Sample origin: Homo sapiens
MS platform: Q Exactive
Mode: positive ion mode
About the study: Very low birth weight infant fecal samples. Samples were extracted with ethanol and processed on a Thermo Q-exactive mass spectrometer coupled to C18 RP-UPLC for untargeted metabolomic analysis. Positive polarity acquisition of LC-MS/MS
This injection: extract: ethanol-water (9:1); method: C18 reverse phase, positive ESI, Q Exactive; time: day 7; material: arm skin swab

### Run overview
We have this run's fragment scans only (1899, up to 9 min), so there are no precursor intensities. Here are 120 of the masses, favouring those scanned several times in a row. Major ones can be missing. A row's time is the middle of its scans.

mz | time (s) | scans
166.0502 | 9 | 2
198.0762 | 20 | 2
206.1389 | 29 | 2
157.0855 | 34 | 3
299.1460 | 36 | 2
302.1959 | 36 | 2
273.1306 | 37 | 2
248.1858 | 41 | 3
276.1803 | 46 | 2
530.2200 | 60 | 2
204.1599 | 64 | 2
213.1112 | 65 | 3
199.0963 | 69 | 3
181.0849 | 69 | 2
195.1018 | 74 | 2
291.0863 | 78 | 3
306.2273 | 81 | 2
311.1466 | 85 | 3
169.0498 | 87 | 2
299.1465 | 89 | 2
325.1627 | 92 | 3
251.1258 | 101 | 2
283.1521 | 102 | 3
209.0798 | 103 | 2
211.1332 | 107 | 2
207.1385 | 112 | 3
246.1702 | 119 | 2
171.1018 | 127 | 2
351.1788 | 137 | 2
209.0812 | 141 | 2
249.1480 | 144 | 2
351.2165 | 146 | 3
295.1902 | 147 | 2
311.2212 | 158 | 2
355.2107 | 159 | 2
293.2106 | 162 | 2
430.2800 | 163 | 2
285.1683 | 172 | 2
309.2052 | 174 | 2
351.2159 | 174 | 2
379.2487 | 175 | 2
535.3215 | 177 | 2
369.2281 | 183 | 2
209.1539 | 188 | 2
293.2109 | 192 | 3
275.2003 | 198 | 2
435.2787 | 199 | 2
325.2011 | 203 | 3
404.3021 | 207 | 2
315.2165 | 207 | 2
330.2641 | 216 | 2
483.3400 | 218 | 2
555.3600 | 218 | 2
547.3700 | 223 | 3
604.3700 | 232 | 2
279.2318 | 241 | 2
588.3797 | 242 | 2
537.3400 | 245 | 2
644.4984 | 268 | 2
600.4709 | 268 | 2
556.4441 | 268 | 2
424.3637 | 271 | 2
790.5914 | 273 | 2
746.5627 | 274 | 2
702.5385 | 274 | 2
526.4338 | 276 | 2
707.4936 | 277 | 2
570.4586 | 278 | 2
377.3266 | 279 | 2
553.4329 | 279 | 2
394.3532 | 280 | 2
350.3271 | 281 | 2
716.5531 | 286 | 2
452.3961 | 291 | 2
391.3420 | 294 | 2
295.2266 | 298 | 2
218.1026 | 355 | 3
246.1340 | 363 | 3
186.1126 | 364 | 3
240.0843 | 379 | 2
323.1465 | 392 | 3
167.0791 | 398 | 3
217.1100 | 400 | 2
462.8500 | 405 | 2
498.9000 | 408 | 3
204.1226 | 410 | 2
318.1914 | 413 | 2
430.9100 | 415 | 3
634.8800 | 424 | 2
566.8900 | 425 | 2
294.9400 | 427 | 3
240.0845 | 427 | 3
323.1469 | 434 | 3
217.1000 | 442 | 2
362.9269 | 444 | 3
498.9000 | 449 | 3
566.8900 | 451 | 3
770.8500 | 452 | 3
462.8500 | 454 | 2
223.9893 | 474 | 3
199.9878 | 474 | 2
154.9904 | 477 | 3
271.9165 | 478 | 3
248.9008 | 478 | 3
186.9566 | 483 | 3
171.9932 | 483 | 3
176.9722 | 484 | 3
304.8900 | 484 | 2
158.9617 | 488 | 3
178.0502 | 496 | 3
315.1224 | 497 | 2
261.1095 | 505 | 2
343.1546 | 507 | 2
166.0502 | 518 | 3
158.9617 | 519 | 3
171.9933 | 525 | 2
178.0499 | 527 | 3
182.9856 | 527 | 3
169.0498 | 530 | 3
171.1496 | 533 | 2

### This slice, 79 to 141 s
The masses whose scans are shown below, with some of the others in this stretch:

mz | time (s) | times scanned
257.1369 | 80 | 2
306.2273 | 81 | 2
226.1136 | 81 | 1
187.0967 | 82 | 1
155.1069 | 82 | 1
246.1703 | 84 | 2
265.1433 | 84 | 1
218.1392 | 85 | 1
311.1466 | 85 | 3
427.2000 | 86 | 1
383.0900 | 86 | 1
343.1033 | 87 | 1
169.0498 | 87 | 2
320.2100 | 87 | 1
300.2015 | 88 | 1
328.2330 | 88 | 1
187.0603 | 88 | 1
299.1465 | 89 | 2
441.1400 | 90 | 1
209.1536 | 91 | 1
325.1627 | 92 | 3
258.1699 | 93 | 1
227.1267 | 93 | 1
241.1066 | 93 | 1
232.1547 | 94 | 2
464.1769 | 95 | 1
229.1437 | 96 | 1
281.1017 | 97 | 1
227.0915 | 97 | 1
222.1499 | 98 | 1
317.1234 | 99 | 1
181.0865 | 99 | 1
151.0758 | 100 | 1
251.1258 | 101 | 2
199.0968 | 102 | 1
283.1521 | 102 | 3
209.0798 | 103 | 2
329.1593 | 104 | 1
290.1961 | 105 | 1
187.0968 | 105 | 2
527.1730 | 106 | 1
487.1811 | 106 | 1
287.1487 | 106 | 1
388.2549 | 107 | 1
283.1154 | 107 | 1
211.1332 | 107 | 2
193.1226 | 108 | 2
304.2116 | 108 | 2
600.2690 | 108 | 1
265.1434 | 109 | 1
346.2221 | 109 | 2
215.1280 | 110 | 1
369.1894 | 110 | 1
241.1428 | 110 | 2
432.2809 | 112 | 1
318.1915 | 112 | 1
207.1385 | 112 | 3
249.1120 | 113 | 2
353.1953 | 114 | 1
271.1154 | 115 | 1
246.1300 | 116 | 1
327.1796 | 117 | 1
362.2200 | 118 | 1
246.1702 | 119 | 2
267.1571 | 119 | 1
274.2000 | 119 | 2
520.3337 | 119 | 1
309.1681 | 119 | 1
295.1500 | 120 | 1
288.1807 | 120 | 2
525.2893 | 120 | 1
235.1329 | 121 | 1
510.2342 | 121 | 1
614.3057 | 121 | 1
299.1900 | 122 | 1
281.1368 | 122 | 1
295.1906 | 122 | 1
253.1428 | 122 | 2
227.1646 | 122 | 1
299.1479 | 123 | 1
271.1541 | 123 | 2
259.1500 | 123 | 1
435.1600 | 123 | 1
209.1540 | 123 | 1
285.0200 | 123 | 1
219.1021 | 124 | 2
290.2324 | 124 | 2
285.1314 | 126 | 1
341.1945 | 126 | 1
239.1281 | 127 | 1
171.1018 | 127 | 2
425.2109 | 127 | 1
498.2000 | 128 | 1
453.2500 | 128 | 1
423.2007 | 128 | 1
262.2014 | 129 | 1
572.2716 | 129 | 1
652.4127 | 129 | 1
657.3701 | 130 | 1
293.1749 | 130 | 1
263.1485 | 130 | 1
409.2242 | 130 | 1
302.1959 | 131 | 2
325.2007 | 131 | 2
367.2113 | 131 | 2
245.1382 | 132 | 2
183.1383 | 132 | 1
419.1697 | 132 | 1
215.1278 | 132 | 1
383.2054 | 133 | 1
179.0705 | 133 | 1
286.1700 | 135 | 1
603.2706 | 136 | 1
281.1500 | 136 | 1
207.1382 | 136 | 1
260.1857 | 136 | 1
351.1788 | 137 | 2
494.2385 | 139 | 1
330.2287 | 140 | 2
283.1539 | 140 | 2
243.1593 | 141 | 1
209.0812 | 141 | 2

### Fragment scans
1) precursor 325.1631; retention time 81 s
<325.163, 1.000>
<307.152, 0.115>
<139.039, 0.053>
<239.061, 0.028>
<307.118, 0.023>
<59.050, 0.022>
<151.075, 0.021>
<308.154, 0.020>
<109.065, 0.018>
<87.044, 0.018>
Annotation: Losses from the precursor: H2O to 307.152. Ion formula probably C15H26NaO6+. A better scan would help confirm this.

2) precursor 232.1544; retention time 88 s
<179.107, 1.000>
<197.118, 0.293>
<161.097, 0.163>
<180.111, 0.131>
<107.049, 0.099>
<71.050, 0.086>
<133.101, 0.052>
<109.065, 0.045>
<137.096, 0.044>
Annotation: Assigned ions: 197.118 C11H17O3+, 179.107 C11H15O2+, 161.097 C11H13O+, 137.096 C9H13O+, 109.065 C7H9O+, 107.049 C7H7O+. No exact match. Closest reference: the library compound, CC(C)(O)C1CC=C(CCO)C(O)C1 ([M+NH4]+ 218.1751), shifted by +13.9793 (+O -H2). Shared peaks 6, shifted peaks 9. Ion C11H22NO4+, neutral C11H18O4. The link is tentative.

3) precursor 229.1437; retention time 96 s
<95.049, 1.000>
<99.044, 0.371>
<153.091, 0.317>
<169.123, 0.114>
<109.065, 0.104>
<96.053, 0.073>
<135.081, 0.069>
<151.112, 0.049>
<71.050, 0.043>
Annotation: Peaks explained: 99.044 C5H7O2+, 95.049 C6H7O+. Ion C12H21O4+, likely [M+H]+ of C12H20O4; structure open.

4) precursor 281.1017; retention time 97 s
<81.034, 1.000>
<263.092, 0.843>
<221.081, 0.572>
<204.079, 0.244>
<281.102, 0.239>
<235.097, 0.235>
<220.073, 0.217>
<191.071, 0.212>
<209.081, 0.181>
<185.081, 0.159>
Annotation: Assigned ions: 263.092 C14H15O5+, 235.097 C13H15O4+, 221.081 C12H13O4+, 81.034 C5H5O+. The ion is C14H17O6+.

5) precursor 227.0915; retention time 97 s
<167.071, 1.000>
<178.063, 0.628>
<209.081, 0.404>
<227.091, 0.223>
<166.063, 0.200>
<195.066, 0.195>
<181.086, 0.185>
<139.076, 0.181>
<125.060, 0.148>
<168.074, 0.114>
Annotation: Peaks explained: 209.081 C11H13O4+, 195.066 C10H11O4+, 181.086 C10H13O3+, 167.071 C9H11O3+. The ion is C11H15O5+.

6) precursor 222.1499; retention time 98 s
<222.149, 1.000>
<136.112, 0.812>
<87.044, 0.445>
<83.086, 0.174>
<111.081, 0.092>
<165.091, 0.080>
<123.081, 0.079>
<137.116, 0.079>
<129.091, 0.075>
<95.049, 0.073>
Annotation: Peaks explained: 165.091 C10H13O2+, 136.112 C9H14N+, 129.091 C7H13O2+, 111.081 C7H11O+, 87.044 C4H7O2+, 83.086 C6H11+. The ion is C13H20NO2+.

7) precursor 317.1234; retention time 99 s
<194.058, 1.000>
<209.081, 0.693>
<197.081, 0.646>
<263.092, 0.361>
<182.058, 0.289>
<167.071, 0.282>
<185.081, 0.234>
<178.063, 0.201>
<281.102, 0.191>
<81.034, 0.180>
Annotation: Fragments: 209.081 C11H13O4+, 197.081 C10H13O4+. Ion C14H21O8+, likely [M+H]+ of C14H20O8; structure open.

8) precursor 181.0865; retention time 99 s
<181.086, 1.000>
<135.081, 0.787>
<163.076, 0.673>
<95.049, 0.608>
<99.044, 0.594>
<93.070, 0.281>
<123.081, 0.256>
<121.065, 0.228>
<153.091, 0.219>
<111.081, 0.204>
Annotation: The ion is C10H13O3+.

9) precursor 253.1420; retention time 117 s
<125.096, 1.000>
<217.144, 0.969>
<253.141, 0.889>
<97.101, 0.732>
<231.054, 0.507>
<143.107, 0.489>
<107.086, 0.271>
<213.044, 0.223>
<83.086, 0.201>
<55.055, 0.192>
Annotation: Losses from the precursor: C6H10O4 to 107.086. Ion C14H21O4+, likely [M+H]+ of C14H20O4; structure open. A better scan would help confirm this.

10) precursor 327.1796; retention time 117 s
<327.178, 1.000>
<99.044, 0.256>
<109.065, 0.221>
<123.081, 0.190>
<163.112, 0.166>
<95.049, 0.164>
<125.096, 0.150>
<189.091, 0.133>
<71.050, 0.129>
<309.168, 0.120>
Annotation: Losses from the precursor: H2O to 309.168. Ion formula probably C17H27O6+. Another ion of the same compound would help confirm this.

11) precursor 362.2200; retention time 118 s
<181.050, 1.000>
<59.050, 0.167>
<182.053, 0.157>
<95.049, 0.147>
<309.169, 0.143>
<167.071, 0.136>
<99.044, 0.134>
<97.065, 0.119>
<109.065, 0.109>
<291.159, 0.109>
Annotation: Assigned ions: 309.169 C17H25O5+, 181.050 C9H9O4+, 95.049 C6H7O+, 59.050 C3H7O+. Tentatively Monic acid A, CC(=CC(=O)O)CC1OCC(CC2OC2C(C)C(C)O)C(O)C1O or a related isomer (C17H28O7, [M+NH4]+).
Structure candidates for C17H28O7 [M+NH4]+, most likely first:
Monic acid A, CC(=CC(=O)O)CC1OCC(CC2OC2C(C)C(C)O)C(O)C1O (34%)
CC1(C)OC2OC(CCC(=O)CCCO)C3OC(C)(C)OC3C2O1 (4%)
not listed (62%)

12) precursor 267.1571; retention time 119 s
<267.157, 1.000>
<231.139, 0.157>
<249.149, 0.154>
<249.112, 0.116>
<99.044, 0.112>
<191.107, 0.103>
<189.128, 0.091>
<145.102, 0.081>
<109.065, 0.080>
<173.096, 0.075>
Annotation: Losses from the precursor: H2O to 249.149. The ion is C15H23O4+. A better scan would help confirm this.

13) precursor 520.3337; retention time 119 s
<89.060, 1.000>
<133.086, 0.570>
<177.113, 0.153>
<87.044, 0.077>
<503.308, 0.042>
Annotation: Neutral losses: H3N (ammonia) to 503.308. Putatively undecaethylene glycol (C22H46O12, [M+NH4]+): OCCOCCOCCOCCOCCOCCOCCOCCOCCOCCOCCO Isomers are not excluded.

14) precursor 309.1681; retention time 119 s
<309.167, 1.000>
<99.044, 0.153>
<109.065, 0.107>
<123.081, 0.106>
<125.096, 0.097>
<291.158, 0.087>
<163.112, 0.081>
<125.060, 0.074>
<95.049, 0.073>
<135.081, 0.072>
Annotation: Losses from the precursor: H2O to 291.158, C6H10O4 to 163.112. Peaks explained: 291.158 C15H24NaO4+, 163.112 C11H15O+, 125.060 C7H9O2+, 109.065 C7H9O+, 99.044 C5H7O2+, 95.049 C6H7O+. Ion formula probably C15H26NaO5+.

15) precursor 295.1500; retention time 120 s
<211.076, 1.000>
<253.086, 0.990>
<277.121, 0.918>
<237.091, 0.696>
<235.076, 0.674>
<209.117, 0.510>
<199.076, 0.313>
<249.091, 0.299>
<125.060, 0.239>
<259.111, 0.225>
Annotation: Ion formula probably C14H24NaO5+. A better scan would help confirm this. Some main peaks are unassigned, so the spectrum may be mixed.

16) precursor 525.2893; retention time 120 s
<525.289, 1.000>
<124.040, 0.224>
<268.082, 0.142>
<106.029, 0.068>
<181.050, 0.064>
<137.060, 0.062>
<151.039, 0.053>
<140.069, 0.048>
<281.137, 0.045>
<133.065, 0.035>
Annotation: Appears at about the same time as scan 13, and the two masses fit one molecule, C22H46O12, as [M+NH4]+ there and [M+Na]+ here. Without that clue: Ion C24H45O12+, likely [M+H]+ of C24H44O12; structure open. A better scan would help confirm this.

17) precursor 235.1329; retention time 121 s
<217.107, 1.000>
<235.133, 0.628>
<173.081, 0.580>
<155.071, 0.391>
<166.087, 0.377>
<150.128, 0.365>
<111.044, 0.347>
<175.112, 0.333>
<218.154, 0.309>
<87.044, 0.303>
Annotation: Comes out with scan 9, and together they fit one molecule, C14H20O4, as [M+H]+ there and [M+H-H2O]+ here. The ion is then C14H19O3+.

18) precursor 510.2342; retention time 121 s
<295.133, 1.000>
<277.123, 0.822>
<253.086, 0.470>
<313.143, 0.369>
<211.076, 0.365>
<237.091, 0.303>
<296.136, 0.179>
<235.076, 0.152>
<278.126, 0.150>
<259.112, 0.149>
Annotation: Fragments: 313.143 C19H21O4+, 277.123 C19H17O2+, 253.086 C16H13O3+, 211.076 C14H11O2+. Ion C25H36NO10+, likely [M+NH4]+ of C25H32O10; structure open.

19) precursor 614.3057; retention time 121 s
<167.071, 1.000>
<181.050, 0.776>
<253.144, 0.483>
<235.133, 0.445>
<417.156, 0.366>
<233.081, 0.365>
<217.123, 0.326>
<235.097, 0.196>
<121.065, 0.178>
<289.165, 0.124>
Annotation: Peaks explained: 253.144 C14H21O4+, 235.133 C14H19O3+, 233.081 C13H13O4+, 217.123 C14H17O2+, 181.050 C9H9O4+, 167.071 C9H11O3+. Tentatively CC(CC=CCC(C)C(CC(=O)O)OC1OC(COC2OC(C)C(O)C(O)C2O)C(O)C(O)C1O)C(O)CC(=O)O or a related isomer (C26H44O15, [M+NH4]+).
Structure candidates for C26H44O15 [M+NH4]+, most likely first:
CC(CC=CCC(C)C(CC(=O)O)OC1OC(COC2OC(C)C(O)C(O)C2O)C(O)C(O)C1O)C(O)CC(=O)O (12%)
not listed (88%)

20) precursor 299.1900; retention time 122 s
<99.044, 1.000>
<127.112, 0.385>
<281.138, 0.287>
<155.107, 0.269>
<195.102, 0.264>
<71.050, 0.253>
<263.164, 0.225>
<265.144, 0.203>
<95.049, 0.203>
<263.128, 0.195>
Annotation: Formula: undetermined. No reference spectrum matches.

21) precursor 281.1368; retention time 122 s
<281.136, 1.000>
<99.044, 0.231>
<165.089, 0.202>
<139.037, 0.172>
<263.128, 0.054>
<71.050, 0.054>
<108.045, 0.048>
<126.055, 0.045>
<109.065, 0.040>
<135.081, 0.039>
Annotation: Losses from the precursor: H2O to 263.128. Ion C13H22NaO5+, likely [M+Na]+ of C13H22O5; structure open.

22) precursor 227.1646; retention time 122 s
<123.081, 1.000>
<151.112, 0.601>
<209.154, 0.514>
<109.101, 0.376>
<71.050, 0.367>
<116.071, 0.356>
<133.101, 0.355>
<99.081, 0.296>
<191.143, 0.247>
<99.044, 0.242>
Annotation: Losses from the precursor: H2O to 209.154, 2 H2O to 191.143. Peaks explained: 209.154 C13H21O2+, 191.143 C13H19O+, 151.112 C10H15O+, 109.101 C8H13+, 99.081 C6H11O+, 71.050 C4H7O+. Ion C13H23O3+, likely [M+H]+ of C13H22O3; structure open.
Structure candidates for C13H22O3 [M+H]+, most likely first:
6,6-dimethyl-2,5,10-undecanetrione, CC(=O)CCCC(C)(C)C(=O)CCC(C)=O (12%)
not listed (88%)

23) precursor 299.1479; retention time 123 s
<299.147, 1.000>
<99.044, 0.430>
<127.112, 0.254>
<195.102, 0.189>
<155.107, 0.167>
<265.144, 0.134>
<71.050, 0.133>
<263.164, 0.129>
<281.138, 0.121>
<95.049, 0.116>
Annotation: Losses from the precursor: H2O to 281.138. Fragments: 281.138 C15H21O5+, 195.102 C11H15O3+, 155.107 C9H15O2+, 127.112 C8H15O+, 99.044 C5H7O2+, 71.050 C4H7O+. Ion C15H23O6+, likely [M+H]+ of C15H22O6; structure open.

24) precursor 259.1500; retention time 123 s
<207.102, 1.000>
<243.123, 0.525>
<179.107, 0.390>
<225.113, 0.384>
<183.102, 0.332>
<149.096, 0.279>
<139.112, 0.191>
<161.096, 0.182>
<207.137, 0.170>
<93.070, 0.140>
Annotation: Fragments with one fitting formula: 93.070 C7H9+. Formula: undetermined. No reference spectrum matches.

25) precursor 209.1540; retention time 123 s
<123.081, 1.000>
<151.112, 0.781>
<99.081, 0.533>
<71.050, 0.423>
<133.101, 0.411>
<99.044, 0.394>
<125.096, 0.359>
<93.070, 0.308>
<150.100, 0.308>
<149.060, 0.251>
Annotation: Assigned product ions: 151.112 C10H15O+, 99.081 C6H11O+, 99.044 C5H7O2+, 93.070 C7H9+, 71.050 C4H7O+. Ion C13H21O2+, likely [M+H]+ of C13H20O2; structure open.
Structure candidates for C13H20O2 [M+H]+, most likely first:
CC(=O)C=CC12OC1(C)CCCC2(C)C (13%)
3,5,5-trimethyl-4-(3-oxobutyl)cyclohex-2-en-1-one, CC(=O)CCC1C(C)=CC(=O)CC1(C)C (9%)
not listed (78%)

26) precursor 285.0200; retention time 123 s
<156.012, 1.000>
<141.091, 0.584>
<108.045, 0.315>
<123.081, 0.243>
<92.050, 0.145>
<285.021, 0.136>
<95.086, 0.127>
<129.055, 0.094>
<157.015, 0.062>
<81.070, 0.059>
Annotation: Assigned product ions: 156.012 C6H6NO2S+, 108.045 C6H6NO+, 92.050 C6H6N+, 81.070 C6H9+. [M+H]+ of C10H9ClN4O2S; best candidate, uncertain: Sulfachloropyridazine, Nc1ccc(S(=O)(=O)Nc2ccc(Cl)nn2)cc1.
Structure candidates for C10H9ClN4O2S [M+H]+, most likely first:
Sulfachloropyridazine, Nc1ccc(S(=O)(=O)Nc2ccc(Cl)nn2)cc1 (50%)
Sulfaclozine, Nc1ccc(S(=O)(=O)Nc2cncc(Cl)n2)cc1 (13%)
not listed (37%)

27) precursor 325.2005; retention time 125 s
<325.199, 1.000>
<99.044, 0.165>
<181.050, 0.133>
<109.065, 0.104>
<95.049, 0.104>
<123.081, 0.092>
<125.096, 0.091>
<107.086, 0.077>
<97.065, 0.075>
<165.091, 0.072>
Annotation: Ion C18H29O5+, likely [M+H]+ of C18H28O5; structure open. A better scan would help confirm this.

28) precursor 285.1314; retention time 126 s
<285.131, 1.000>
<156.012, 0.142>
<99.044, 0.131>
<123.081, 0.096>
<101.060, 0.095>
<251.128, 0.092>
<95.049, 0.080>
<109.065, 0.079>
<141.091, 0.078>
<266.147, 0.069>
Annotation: The ion is C14H21O6+. Another ion of the same compound would help confirm this.

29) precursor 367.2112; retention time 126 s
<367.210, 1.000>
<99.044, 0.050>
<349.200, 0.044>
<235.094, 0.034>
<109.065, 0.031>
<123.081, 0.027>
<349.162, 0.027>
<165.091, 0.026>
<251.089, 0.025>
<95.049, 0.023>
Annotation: Losses from the precursor: H2O to 349.200. Assigned ions: 349.200 C18H30NaO5+, 235.094 C11H16NaO4+, 109.065 C7H9O+, 99.044 C5H7O2+. Ion C18H32NaO6+, likely [M+Na]+ of C18H32O6; structure open.

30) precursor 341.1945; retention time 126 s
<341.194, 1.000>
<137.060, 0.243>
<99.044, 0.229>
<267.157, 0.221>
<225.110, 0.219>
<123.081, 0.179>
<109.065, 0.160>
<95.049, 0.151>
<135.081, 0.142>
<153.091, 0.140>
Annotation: Formula: undetermined. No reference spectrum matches.

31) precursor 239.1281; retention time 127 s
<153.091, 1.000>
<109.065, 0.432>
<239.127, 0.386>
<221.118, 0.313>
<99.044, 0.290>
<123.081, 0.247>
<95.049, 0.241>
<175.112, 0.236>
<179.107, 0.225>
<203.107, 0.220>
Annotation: Losses from the precursor: H2O to 221.118, 2 H2O to 203.107, C2H4O2 to 179.107, CH2O2 + H2O to 175.112. The ion is C13H19O4+. A better scan would help confirm this.

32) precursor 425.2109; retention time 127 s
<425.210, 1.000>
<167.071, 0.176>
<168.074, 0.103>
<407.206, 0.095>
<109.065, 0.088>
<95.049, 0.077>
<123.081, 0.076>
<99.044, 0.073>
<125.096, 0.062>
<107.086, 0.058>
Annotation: Fragments with one fitting formula: 107.086 C8H11+. Ranked ion formulas (unconfirmed): C17H33N2O10+ 0.09. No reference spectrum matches.

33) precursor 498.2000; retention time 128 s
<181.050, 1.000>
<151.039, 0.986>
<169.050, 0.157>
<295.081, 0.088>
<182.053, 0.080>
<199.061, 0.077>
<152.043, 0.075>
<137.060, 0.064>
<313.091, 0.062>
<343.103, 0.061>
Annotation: Fragment formulas: 295.081 C14H15O7+, 181.050 C9H9O4+, 169.050 C8H9O4+, 151.039 C8H7O3+. Ion C23H32NO11+, likely [M+NH4]+ of C23H28O11; structure open. Likely class: Tannins.

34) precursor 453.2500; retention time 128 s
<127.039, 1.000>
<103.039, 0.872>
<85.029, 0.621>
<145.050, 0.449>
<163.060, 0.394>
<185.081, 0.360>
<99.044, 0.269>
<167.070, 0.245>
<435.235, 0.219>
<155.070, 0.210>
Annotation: Fragments with one fitting formula: 103.039 C4H7O3+, 85.029 C4H5O2+. Ranked ion formulas (unconfirmed): C24H37O8+ 0.27. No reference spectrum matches.

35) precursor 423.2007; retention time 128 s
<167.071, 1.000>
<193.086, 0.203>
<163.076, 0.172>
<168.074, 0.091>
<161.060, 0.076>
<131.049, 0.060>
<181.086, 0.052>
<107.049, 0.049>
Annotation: Fragments: 193.086 C11H13O3+, 167.071 C9H11O3+, 163.076 C10H11O2+, 161.060 C10H9O2+. [M+H]+ of C22H30O8; best candidate, uncertain: 5,5'-Dimethoxysecoisolariciresinol, COc1cc(CC(CO)C(CO)Cc2cc(OC)c(O)c(OC)c2)cc(OC)c1O.
Structure candidates for C22H30O8 [M+H]+, most likely first:
5,5'-Dimethoxysecoisolariciresinol, COc1cc(CC(CO)C(CO)Cc2cc(OC)c(O)c(OC)c2)cc(OC)c1O (56%)
COc1cc(CC(O)C(O)CC(O)CCc2cc(OC)c(O)c(OC)c2)ccc1O (4%)
not listed (40%)

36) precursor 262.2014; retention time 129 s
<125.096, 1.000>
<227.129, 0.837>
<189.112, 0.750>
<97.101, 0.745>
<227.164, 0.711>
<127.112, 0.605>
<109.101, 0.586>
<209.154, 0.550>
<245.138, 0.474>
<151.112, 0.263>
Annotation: Losses from the precursor: H2O + NH3 to 227.164. Ion formula probably C13H28NO4+.

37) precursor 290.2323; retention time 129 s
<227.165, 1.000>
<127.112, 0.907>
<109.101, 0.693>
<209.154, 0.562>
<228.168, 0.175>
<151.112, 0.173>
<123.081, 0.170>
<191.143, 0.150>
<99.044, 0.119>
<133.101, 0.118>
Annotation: Peaks explained: 227.165 C13H23O3+, 209.154 C13H21O2+, 127.112 C8H15O+, 109.101 C8H13+. Ion C15H32NO4+, likely [M+NH4]+ of C15H28O4; structure open.

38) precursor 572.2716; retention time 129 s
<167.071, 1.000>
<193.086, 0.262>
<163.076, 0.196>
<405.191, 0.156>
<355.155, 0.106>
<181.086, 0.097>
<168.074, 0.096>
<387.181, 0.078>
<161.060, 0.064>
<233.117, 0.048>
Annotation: Fragment formulas: 193.086 C11H13O3+, 167.071 C9H11O3+. Tentatively Ssioriside, COc1cc(CC(CO)C(COC2OCC(O)C(O)C2O)Cc2cc(OC)c(O)c(OC)c2)cc(OC)c1O or a related isomer (C27H38O12, [M+NH4]+).

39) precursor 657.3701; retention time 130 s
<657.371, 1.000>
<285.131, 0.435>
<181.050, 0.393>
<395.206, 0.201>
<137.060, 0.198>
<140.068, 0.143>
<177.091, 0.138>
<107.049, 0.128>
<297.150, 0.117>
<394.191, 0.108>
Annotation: Likely HO-PEG14-OH, OCCOCCOCCOCCOCCOCCOCCOCCOCCOCCOCCOCCOCCOCCO (C28H58O15, [M+Na]+). A better scan would help confirm this.
Structure candidates for C28H58O15 [M+Na]+, most likely first:
HO-PEG14-OH, OCCOCCOCCOCCOCCOCCOCCOCCOCCOCCOCCOCCOCCOCCO (71%)
not listed (29%)

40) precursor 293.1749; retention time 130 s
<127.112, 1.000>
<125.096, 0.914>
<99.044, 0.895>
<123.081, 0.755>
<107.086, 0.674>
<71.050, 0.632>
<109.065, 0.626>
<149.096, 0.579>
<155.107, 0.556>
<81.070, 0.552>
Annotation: The ion is C17H25O4+. A better scan would help confirm this.

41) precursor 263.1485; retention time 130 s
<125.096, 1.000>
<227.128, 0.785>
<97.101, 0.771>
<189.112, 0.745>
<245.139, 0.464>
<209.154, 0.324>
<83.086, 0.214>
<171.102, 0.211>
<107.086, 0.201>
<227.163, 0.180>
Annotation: The precursor loses H2O (water) to 245.139, H4O2 (two waters) to 227.128, C3H6O2 (methyl acetate or propionic acid) to 189.112. Level 3: C12H22O6 | [M+H]+ | MG 9:1;O2 or isomer.

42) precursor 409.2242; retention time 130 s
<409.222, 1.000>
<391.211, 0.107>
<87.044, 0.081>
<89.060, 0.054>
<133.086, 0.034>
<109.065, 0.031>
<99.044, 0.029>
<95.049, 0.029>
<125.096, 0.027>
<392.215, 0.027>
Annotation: Ranked ion formulas (unconfirmed): C22H33O7+ 0.64. If right, neutral C22H32O7, [M+H]+. If C22H33O7+: assigned product ions: 391.211 C22H31O6+, 89.060 C4H9O2+, 87.044 C4H7O2+. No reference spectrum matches.

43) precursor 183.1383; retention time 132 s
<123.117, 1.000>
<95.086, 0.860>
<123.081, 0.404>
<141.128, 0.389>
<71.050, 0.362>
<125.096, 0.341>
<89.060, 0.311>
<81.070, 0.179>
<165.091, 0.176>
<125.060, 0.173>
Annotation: Losses from the precursor: C2H2O to 141.128, C2H4O2 to 123.117. Fragments: 141.128 C9H17O+, 123.117 C9H15+, 95.086 C7H11+, 71.050 C4H7O+. Ion C11H19O2+, likely [M+H]+ of C11H18O2; structure open.
Structure candidates for C11H18O2 [M+H]+, most likely first:
6-(3-hexenyl)tetrahydro-2H-pyran-2-one, CCC=CCCC1CCCC(=O)O1 (11%)
not listed (89%)

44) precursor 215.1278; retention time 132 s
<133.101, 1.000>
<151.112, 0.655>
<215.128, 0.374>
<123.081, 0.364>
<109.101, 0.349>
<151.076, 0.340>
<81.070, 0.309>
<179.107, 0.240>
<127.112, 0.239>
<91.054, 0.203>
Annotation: Peaks explained: 151.112 C10H15O+, 109.101 C8H13+. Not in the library, but it fragments like Dodecanedioic acid (O=C(O)CCCCCCCCCCC(=O)O) offset by -16.0313 = -CH4. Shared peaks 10, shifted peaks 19. So [M+H]+ of C11H18O4. The formula is firmer than the structure.

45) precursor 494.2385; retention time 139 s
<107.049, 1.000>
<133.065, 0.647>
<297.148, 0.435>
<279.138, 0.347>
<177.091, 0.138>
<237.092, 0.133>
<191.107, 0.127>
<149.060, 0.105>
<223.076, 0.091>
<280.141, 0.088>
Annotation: Assigned product ions: 297.148 C19H21O3+, 133.065 C9H9O+, 107.049 C7H7O+. Ion C25H36NO9+, likely [M+NH4]+ of C25H32O9; structure open.

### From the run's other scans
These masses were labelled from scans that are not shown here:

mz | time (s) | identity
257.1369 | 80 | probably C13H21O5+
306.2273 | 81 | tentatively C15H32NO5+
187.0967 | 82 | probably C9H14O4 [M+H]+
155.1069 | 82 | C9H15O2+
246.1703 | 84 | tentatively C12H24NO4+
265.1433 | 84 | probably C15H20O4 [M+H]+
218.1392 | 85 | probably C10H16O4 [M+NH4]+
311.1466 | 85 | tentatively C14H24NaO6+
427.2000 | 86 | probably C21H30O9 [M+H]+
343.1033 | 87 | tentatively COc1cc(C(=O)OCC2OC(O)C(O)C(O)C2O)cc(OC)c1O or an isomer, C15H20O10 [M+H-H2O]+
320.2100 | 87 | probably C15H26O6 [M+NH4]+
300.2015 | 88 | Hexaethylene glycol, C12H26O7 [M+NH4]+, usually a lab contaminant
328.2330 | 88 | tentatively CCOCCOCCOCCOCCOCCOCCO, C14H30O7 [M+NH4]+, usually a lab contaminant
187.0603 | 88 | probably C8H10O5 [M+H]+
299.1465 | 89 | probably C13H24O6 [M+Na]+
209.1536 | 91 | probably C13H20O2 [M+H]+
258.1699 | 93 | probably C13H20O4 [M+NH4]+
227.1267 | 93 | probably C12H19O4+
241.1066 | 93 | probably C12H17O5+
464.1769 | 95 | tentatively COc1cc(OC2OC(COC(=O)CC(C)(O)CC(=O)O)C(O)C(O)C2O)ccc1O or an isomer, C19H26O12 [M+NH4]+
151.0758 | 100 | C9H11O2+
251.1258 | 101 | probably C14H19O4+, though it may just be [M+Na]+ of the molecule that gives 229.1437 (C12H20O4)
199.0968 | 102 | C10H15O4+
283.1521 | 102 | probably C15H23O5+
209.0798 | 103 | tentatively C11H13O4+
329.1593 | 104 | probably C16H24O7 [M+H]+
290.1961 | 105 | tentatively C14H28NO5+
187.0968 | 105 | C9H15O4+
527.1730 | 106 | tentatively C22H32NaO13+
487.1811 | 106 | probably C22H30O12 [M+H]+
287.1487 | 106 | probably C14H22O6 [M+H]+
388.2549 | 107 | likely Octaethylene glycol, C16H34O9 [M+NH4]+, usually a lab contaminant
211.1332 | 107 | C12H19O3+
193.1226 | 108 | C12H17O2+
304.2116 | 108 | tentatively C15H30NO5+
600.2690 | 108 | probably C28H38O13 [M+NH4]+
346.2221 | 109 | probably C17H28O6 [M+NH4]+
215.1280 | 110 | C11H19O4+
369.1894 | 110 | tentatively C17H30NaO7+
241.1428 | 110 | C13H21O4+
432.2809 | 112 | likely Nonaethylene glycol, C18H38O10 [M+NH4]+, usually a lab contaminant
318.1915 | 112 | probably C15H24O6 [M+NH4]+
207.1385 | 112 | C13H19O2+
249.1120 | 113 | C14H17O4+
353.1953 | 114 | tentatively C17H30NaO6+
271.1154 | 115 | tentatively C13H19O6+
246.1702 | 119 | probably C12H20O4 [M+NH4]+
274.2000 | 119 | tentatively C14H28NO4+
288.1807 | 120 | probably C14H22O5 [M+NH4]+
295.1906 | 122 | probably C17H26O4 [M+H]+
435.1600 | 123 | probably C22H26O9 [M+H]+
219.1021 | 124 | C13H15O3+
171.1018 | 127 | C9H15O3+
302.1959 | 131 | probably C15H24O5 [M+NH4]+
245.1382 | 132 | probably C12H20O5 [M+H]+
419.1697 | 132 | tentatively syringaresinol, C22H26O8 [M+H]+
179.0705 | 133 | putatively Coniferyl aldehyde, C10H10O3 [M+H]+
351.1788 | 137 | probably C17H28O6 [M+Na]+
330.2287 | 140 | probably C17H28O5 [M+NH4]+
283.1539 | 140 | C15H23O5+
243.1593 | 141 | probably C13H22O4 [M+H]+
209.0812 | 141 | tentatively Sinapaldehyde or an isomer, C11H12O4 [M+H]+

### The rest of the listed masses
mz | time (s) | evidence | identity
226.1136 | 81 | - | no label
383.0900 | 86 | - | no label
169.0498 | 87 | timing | probably [M+H-H2O]+ of the molecule that gives 187.0603 (C8H10O5)
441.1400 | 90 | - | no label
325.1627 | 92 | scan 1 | tentatively C15H26NaO6+
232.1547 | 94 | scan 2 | probably C11H18O4 [M+NH4]+
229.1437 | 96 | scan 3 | probably C12H20O4 [M+H]+
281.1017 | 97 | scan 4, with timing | probably [M+H-2H2O]+ of the molecule that gives 317.1234 (C14H20O8)
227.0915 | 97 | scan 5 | C11H15O5+
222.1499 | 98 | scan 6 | C13H20NO2+
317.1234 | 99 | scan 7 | probably C14H20O8 [M+H]+
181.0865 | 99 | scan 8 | C10H13O3+
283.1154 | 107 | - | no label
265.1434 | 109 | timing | probably [M+H-2H2O]+ of the molecule that gives 318.1915 (C15H24O6)
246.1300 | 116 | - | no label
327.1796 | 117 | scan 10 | tentatively C17H27O6+
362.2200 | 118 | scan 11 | tentatively Monic acid A or an isomer, C17H28O7 [M+NH4]+
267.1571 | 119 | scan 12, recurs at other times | probably C15H23O4+ (perhaps background, or a peak's tail)
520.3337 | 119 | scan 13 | putatively undecaethylene glycol, C22H46O12 [M+NH4]+, usually a lab contaminant
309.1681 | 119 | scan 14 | tentatively C15H26NaO5+
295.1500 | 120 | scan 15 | tentatively C14H24NaO5+ (the spectrum may be mixed)
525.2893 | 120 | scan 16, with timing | probably C24H44O12 [M+H]+, though it may just be [M+Na]+ of the molecule that gives 520.3337 (putatively undecaethylene glycol), usually a lab contaminant
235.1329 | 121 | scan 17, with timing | probably [M+H-2H2O]+ of the molecule that gives 288.1807 (C14H22O5)
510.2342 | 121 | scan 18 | probably C25H32O10 [M+NH4]+
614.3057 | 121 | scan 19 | tentatively CC(CC=CCC(C)C(CC(=O)O)OC1OC(COC2OC(C)C(O)C(O)C2O)C(O)C(O)C1O)C(O)CC(=O)O or an isomer, C26H44O15 [M+NH4]+
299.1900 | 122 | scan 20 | no label
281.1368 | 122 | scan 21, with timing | probably C13H22O5 [M+Na]+, though it may just be [M+H-H2O]+ of the molecule that gives 299.1479 (C15H22O6)
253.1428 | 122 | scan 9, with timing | probably [M+H-H2O]+ of the molecule that gives 288.1807 (C14H22O5)
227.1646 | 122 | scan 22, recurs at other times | probably C13H22O3 [M+H]+ (perhaps background, or a peak's tail)
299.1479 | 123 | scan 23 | probably C15H22O6 [M+H]+
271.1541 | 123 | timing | probably [M+H]+ of the molecule that gives 288.1807 (C14H22O5)
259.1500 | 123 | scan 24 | no label
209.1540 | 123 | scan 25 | probably C13H20O2 [M+H]+
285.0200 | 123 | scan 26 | tentatively Sulfachloropyridazine, C10H9ClN4O2S [M+H]+, often an added standard
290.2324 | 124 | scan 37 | probably C15H28O4 [M+NH4]+
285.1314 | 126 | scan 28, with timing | probably C14H21O6+, though it may just be [M+Na]+ of the molecule that gives 263.1485 (tentatively MG 9:1;O2 or an isomer)
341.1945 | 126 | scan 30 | no label
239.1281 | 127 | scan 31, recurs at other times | probably C13H19O4+ (perhaps background, or a peak's tail)
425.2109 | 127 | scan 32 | no label
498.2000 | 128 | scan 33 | probably C23H28O11 [M+NH4]+
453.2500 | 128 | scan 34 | no label
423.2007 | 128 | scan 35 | tentatively 5,5'-Dimethoxysecoisolariciresinol, C22H30O8 [M+H]+
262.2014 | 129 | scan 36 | tentatively C13H28NO4+
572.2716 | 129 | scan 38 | tentatively Ssioriside or an isomer, C27H38O12 [M+NH4]+
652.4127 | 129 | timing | probably [M+NH4]+ of the molecule that gives 657.3701 (likely HO-PEG14-OH), usually a lab contaminant
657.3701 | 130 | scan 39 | likely HO-PEG14-OH, C28H58O15 [M+Na]+, usually a lab contaminant
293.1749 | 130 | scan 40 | probably C17H25O4+
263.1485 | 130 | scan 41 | tentatively MG 9:1;O2 or an isomer, C12H22O6 [M+H]+
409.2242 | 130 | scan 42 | no label
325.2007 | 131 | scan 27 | probably C18H28O5 [M+H]+
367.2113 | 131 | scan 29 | probably C18H32O6 [M+Na]+
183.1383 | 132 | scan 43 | probably C11H18O2 [M+H]+
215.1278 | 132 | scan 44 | probably C11H18O4 [M+H]+
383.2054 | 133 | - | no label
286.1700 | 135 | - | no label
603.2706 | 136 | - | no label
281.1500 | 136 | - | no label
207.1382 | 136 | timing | probably [M+H-2H2O]+ of the molecule that gives 243.1593 (C13H22O4)
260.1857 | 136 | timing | probably [M+NH4]+ of the molecule that gives 243.1593 (C13H22O4)
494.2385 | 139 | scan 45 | probably C25H32O9 [M+NH4]+

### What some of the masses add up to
- At 88 s, 2 masses probably come from one molecule, C8H10O5: 187.0603 [M+H]+ and 169.0498 [M+H-H2O]+.
- At 99 s, 2 masses probably come from one molecule, C14H20O8: 317.1234 [M+H]+ and 281.1017 [M+H-2H2O]+.
- At 112 s, 2 masses probably come from one molecule, C15H24O6: 318.1915 [M+NH4]+ and 265.1434 [M+H-2H2O]+.
- At 120 s, 4 masses probably come from one molecule, C14H22O5: 288.1807 [M+NH4]+, 271.1541 [M+H]+, 253.1428 [M+H-H2O]+ and 235.1329 [M+H-2H2O]+.
- At 130 s, 2 masses probably come from one molecule, likely HO-PEG14-OH (C28H58O15), usually a lab contaminant: 657.3701 [M+Na]+ and 652.4127 [M+NH4]+.
- At 141 s, 3 masses probably come from one molecule, C13H22O4: 243.1593 [M+H]+, 260.1857 [M+NH4]+ and 207.1382 [M+H-2H2O]+.